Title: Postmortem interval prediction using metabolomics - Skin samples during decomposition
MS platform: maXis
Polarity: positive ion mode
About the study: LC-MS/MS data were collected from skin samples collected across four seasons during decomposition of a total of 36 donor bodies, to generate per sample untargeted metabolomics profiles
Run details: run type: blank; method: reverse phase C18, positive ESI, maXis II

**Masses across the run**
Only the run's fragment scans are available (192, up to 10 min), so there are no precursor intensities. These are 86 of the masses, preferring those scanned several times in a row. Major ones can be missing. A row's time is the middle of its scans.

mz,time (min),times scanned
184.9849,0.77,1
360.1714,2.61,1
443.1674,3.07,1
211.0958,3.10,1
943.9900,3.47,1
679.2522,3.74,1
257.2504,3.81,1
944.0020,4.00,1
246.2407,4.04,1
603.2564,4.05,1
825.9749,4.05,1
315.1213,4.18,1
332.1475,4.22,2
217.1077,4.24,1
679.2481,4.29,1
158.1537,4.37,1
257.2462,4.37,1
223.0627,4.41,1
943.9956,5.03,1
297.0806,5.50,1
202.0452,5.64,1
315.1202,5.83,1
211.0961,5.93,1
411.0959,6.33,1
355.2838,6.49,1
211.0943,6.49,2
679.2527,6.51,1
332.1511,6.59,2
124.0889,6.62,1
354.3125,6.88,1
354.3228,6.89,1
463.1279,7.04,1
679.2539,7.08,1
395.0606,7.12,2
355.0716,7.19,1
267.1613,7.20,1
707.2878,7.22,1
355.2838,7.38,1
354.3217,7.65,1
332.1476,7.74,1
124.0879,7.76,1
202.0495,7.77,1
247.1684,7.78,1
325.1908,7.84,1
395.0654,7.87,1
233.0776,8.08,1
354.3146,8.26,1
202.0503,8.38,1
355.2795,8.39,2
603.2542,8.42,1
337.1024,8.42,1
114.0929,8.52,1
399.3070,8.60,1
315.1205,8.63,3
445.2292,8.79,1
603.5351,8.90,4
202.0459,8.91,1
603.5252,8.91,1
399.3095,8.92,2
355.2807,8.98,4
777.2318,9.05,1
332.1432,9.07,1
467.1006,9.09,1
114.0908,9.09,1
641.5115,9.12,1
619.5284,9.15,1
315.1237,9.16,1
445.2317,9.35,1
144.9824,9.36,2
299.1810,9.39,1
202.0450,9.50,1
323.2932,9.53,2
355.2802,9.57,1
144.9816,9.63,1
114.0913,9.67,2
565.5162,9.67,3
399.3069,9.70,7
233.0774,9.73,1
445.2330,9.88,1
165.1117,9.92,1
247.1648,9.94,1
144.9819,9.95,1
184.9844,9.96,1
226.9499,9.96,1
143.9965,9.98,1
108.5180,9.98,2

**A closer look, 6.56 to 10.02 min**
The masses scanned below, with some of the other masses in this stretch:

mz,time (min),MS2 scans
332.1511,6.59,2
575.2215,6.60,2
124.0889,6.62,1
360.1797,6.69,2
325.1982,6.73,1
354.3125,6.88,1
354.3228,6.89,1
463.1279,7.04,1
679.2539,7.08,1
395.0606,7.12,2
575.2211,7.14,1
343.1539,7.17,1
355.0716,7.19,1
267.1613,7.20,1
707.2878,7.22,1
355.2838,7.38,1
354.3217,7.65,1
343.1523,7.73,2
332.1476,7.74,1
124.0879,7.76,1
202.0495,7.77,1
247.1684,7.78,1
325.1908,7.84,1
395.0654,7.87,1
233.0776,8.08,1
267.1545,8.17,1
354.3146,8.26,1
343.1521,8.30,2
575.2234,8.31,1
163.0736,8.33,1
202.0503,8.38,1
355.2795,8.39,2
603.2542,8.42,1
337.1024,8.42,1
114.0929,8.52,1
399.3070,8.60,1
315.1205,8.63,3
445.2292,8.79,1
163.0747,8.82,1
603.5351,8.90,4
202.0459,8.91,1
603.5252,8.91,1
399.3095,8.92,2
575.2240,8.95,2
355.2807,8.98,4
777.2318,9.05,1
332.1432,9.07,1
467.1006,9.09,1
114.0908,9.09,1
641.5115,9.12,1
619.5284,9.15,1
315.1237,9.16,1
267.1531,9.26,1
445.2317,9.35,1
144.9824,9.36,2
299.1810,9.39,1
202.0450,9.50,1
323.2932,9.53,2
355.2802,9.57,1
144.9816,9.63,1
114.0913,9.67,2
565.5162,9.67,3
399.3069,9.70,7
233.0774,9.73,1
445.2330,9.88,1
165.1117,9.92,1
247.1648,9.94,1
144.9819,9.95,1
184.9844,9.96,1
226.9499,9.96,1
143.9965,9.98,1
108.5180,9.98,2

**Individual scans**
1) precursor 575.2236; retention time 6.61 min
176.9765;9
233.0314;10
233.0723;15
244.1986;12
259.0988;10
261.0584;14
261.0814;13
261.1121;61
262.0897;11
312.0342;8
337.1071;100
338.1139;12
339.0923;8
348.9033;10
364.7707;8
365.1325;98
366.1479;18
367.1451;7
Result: Peaks explained: 365.1325 C20H22NaO5+, 259.0988 C15H15O4+. C31H36NaO9+; most likely C31H36O9 as [M+Na]+. No structure assigned. Estimated probability 0.73.

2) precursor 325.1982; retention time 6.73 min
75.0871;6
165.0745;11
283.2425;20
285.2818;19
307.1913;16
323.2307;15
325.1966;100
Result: Neutral losses: H2O to 307.1913. Ion formula C16H30NaO5+; adduct and structure open. Another ion of the same compound would help confirm this.

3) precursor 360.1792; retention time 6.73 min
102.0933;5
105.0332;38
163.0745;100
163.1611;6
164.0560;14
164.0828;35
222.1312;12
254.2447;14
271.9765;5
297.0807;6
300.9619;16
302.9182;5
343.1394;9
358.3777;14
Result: Assigned ions: 164.0560 C5H10NO5+, 163.0745 C10H11O2+, 105.0332 C7H5O+. [M+NH4]+ of C20H22O5; a weak lead is Di(propylene glycol) dibenzoate, CC(COCC(C)OC(=O)c1ccccc1)OC(=O)c1ccccc1 or something close to it. Estimated probability 0.65.
Chance of each structure for C20H22O5 [M+NH4]+: Di(propylene glycol) dibenzoate, CC(COCC(C)OC(=O)c1ccccc1)OC(=O)c1ccccc1, p=0.15 | 2-(2-benzoyloxypropoxy)propyl benzoate, CC(COC(=O)c1ccccc1)OCC(C)OC(=O)c1ccccc1, p=0.13 | 3-(3-benzoyloxypropoxy)propyl benzoate, O=C(OCCCOCCCOC(=O)c1ccccc1)c1ccccc1, p=0.08 | 2-(1-benzoyloxypropan-2-yloxy)propyl benzoate, CC(COC(=O)c1ccccc1)OC(C)COC(=O)c1ccccc1, p=0.07 | other, p=0.57

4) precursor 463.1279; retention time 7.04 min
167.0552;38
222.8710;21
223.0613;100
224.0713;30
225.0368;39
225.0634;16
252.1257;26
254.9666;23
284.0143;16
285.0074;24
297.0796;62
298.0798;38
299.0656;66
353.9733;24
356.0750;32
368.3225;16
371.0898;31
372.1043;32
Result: Reads as siloxane background ion. Estimated probability 0.57.

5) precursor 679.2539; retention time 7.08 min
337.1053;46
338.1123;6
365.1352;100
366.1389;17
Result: Ranked ion formulas (unconfirmed): C33H43O15+ 0.29.

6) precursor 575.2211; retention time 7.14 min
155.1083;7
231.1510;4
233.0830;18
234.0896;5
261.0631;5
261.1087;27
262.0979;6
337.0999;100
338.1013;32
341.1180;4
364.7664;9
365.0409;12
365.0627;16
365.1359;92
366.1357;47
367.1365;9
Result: Assigned product ions: 261.1087 C13H18NaO4+, 261.0631 C10H13O8+, 233.0830 C13H13O4+, 155.1083 C9H15O2+. C31H36NaO9+; most likely C31H36O9 as [M+Na]+. No structure assigned.

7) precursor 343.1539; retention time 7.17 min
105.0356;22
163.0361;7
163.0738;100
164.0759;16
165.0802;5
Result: [M+H]+ of C20H22O5; best candidate, uncertain: Di(propylene glycol) dibenzoate, CC(COCC(C)OC(=O)c1ccccc1)OC(=O)c1ccccc1. This scan alone may not settle the call. Estimated probability 0.50.
Chance of each structure for C20H22O5 [M+H]+: Di(propylene glycol) dibenzoate, CC(COCC(C)OC(=O)c1ccccc1)OC(=O)c1ccccc1, p=0.50 | 2-(2-benzoyloxypropoxy)propyl benzoate, CC(COC(=O)c1ccccc1)OCC(C)OC(=O)c1ccccc1, p=0.04 | other, p=0.46

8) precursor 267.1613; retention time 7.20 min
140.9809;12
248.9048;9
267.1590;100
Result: Tentative composition C15H23O4+. This scan alone may not settle the call.

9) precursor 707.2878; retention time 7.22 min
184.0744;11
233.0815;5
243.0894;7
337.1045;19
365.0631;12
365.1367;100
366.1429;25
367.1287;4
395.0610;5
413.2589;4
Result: [2M+Na]+ of C20H22O5; a weak lead is Di(propylene glycol) dibenzoate, CC(COCC(C)OC(=O)c1ccccc1)OC(=O)c1ccccc1 or something close to it. Another ion of the same compound would help confirm this. Estimated probability 0.51.

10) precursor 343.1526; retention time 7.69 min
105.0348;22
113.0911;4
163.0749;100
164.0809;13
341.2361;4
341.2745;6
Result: [M+H]+ of C20H22O5; best candidate, uncertain: Di(propylene glycol) dibenzoate, CC(COCC(C)OC(=O)c1ccccc1)OC(=O)c1ccccc1. This scan alone may not settle the call. Estimated probability 0.59.
Chance of each structure for C20H22O5 [M+H]+: Di(propylene glycol) dibenzoate, CC(COCC(C)OC(=O)c1ccccc1)OC(=O)c1ccccc1, p=0.59 | 2-(2-benzoyloxypropoxy)propyl benzoate, CC(COC(=O)c1ccccc1)OCC(C)OC(=O)c1ccccc1, p=0.07 | 3-(3-benzoyloxypropoxy)propyl benzoate, O=C(OCCCOCCCOC(=O)c1ccccc1)c1ccccc1, p=0.07 | other, p=0.27

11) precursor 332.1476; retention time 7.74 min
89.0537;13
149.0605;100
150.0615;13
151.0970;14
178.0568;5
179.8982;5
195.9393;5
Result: Tentative composition C18H22NO5+. Estimated probability 0.74.

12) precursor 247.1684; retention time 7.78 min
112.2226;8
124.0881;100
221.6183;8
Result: Tentative composition C12H19N6+. This scan alone may not settle the call. Estimated probability 0.84.

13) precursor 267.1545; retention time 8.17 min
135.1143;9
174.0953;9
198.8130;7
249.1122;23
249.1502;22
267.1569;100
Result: Neutral losses: C5H8O4 to 135.1143. Tentative composition C13H24NaO4+. This scan alone may not settle the call.

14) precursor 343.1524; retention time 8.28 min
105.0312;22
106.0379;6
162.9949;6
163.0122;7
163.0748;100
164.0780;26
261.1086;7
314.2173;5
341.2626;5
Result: Likely Di(propylene glycol) dibenzoate, CC(COCC(C)OC(=O)c1ccccc1)OC(=O)c1ccccc1 (C20H22O5, [M+H]+). This scan alone may not settle the call. Estimated probability 0.71.
Chance of each structure for C20H22O5 [M+H]+: Di(propylene glycol) dibenzoate, CC(COCC(C)OC(=O)c1ccccc1)OC(=O)c1ccccc1, p=0.71 | 2-(2-benzoyloxypropoxy)propyl benzoate, CC(COC(=O)c1ccccc1)OCC(C)OC(=O)c1ccccc1, p=0.04 | other, p=0.25

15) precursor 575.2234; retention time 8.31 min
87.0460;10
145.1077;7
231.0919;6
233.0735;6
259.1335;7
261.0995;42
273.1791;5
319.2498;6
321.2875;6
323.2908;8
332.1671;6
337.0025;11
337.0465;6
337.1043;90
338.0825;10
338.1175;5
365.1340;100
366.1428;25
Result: C31H36NaO9+; most likely C31H36O9 as [M+Na]+. No structure assigned. This scan alone may not settle the call. Estimated probability 0.73.

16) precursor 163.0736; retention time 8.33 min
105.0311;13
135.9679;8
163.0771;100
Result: Ion formula C10H11O2+; adduct and structure open. This scan alone may not settle the call.

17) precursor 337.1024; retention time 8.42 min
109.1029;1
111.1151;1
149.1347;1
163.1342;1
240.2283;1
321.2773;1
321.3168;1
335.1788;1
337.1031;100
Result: Tentative composition C18H18NaO5+. Another ion of the same compound would help confirm this.

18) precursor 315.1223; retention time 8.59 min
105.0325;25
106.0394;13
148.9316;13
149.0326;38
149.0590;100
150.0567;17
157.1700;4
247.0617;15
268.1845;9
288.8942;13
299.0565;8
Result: Neutral losses: C5H8 to 247.0617. Likely Diethylene glycol dibenzoate, O=C(OCCOCCOC(=O)c1ccccc1)c1ccccc1 (C18H18O5, [M+H]+). This scan alone may not settle the call. Estimated probability 0.72.
Chance of each structure for C18H18O5 [M+H]+: Diethylene glycol dibenzoate, O=C(OCCOCCOC(=O)c1ccccc1)c1ccccc1, p=0.72 | other, p=0.28

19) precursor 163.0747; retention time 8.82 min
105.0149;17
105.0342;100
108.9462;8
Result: C10H11O2+; most likely C10H10O2 as [M+H]+. No structure assigned. Estimated probability 0.82.
Chance of each structure for C10H10O2 [M+H]+: Allyl benzoate, C=CCOC(=O)c1ccccc1, p=0.34 | Benzoylacetone, CC(=O)CC(=O)c1ccccc1, p=0.09 | 1-(7-methoxycyclohepta-1,3,4,6-tetraen-1-yl)ethanone, COC1=CC=C=CC=C1C(C)=O, p=0.05 | other, p=0.52

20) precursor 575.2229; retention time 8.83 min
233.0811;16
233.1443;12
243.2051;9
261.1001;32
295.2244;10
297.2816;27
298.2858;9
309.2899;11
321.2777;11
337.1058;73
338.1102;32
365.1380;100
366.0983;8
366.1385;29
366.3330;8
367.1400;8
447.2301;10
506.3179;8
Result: C31H36NaO9+; most likely C31H36O9 as [M+Na]+. No structure assigned. This scan alone may not settle the call. Estimated probability 0.72.

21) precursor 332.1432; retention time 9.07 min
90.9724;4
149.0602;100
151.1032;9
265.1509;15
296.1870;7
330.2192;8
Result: Tentative composition C16H23NNaO5+. Another ion of the same compound would help confirm this. Estimated probability 0.50.

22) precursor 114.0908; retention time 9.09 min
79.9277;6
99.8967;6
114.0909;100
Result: Tentative composition C6H12NO+. This scan alone may not settle the call.

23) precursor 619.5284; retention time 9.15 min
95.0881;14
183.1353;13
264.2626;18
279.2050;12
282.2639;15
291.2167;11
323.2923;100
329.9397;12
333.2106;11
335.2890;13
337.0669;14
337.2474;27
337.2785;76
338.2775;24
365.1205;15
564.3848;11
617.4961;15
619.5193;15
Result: Tentative composition C39H71O5+.

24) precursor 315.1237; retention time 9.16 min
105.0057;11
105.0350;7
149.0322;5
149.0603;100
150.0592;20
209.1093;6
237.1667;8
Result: Likely Diethylene glycol dibenzoate, O=C(OCCOCCOC(=O)c1ccccc1)c1ccccc1 (C18H18O5, [M+H]+). Estimated probability 0.87.
Chance of each structure for C18H18O5 [M+H]+: Diethylene glycol dibenzoate, O=C(OCCOCCOC(=O)c1ccccc1)c1ccccc1, p=0.87 | other, p=0.13

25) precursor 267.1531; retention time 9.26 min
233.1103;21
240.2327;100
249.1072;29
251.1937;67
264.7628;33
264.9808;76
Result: Tentative composition C13H24NaO4+. This scan alone may not settle the call.

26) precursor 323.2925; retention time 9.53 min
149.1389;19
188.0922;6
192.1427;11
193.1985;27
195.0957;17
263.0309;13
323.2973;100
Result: Tentative composition C21H39O2+. Possibly formed in the source.

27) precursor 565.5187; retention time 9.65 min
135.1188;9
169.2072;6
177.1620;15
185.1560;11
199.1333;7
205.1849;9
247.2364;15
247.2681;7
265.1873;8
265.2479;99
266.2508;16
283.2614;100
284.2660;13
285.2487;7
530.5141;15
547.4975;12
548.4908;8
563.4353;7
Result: Ion formula C36H69O4+; adduct and structure open. Much of the strong signal is not assigned to this ion.

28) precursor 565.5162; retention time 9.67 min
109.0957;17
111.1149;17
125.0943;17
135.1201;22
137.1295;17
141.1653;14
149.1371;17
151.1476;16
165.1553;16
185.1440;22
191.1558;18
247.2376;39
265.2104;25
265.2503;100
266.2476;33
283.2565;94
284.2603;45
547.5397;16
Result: Assigned ions: 265.2503 C18H33O+, 151.1476 C11H19+. Tentative composition C36H69O4+. Much of the strong signal is not assigned to this ion.

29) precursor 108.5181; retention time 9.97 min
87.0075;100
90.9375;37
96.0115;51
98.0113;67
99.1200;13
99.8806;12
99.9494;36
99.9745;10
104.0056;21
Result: Reads as inorganic or metal-containing ion. This scan alone may not settle the call. Estimated probability 0.75.

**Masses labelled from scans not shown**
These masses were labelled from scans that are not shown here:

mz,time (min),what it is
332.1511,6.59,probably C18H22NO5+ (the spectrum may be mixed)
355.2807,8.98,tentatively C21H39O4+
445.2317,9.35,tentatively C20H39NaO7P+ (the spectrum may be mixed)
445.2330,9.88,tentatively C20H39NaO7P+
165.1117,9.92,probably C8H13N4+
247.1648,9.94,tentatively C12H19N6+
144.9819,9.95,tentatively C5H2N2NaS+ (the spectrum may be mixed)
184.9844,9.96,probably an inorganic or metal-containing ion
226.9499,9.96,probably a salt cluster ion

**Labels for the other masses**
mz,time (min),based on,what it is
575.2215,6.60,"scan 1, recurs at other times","probably C31H36O9 [M+Na]+ (perhaps background, or a peak's tail)"
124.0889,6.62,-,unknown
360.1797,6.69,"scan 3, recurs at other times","tentatively Di(propylene glycol) dibenzoate or an isomer, C20H22O5 [M+NH4]+, usually a lab contaminant (perhaps background, or a peak's tail)"
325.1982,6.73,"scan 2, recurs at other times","probably C16H30NaO5+ (perhaps background, or a peak's tail)"
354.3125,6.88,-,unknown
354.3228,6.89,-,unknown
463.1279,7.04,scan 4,probably a siloxane background ion
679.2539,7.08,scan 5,unknown
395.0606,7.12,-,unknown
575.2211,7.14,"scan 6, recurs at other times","probably C31H36O9 [M+Na]+ (perhaps background, or a peak's tail)"
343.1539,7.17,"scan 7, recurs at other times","tentatively Di(propylene glycol) dibenzoate, C20H22O5 [M+H]+, usually a lab contaminant (perhaps background, or a peak's tail)"
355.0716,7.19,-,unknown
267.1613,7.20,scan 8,tentatively C15H23O4+
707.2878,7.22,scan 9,"tentatively Di(propylene glycol) dibenzoate or an isomer, C20H22O5 [2M+Na]+, usually a lab contaminant"
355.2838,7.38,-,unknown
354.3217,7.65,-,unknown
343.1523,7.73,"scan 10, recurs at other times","tentatively Di(propylene glycol) dibenzoate, C20H22O5 [M+H]+, usually a lab contaminant (perhaps background, or a peak's tail)"
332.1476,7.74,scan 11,tentatively C18H22NO5+
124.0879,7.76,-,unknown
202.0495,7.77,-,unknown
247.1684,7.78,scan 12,tentatively C12H19N6+
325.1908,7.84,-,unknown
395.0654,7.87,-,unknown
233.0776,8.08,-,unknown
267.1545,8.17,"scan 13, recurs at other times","tentatively C13H24NaO4+ (perhaps background, or a peak's tail)"
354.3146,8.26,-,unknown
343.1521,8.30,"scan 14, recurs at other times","likely Di(propylene glycol) dibenzoate, C20H22O5 [M+H]+, usually a lab contaminant (perhaps background, or a peak's tail)"
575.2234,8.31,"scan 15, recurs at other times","probably C31H36O9 [M+Na]+ (perhaps background, or a peak's tail)"
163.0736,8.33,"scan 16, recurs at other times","probably C10H11O2+ (perhaps background, or a peak's tail)"
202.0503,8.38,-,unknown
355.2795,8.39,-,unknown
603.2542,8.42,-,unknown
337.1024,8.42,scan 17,tentatively C18H18NaO5+
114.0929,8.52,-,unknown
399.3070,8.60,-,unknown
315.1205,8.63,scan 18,"likely Diethylene glycol dibenzoate, C18H18O5 [M+H]+, usually a lab contaminant"
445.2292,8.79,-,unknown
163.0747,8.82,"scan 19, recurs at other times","probably C10H10O2 [M+H]+ (perhaps background, or a peak's tail)"
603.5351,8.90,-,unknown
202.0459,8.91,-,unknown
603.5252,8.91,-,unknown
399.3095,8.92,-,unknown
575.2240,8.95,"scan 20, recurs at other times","probably C31H36O9 [M+Na]+ (perhaps background, or a peak's tail)"
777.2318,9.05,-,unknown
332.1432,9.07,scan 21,tentatively C16H23NNaO5+
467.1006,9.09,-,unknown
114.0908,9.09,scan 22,tentatively C6H12NO+
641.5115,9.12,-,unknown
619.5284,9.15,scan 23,tentatively C39H71O5+
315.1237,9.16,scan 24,"likely Diethylene glycol dibenzoate, C18H18O5 [M+H]+, usually a lab contaminant"
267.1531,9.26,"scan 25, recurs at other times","tentatively C13H24NaO4+ (perhaps background, or a peak's tail)"
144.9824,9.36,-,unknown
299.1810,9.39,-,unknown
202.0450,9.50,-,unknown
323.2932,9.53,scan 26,tentatively C21H39O2+
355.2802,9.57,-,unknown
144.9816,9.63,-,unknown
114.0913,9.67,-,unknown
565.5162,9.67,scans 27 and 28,probably C36H69O4+ (the spectrum may be mixed)
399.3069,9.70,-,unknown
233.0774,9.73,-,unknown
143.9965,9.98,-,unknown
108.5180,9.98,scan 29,probably an inorganic or metal-containing ion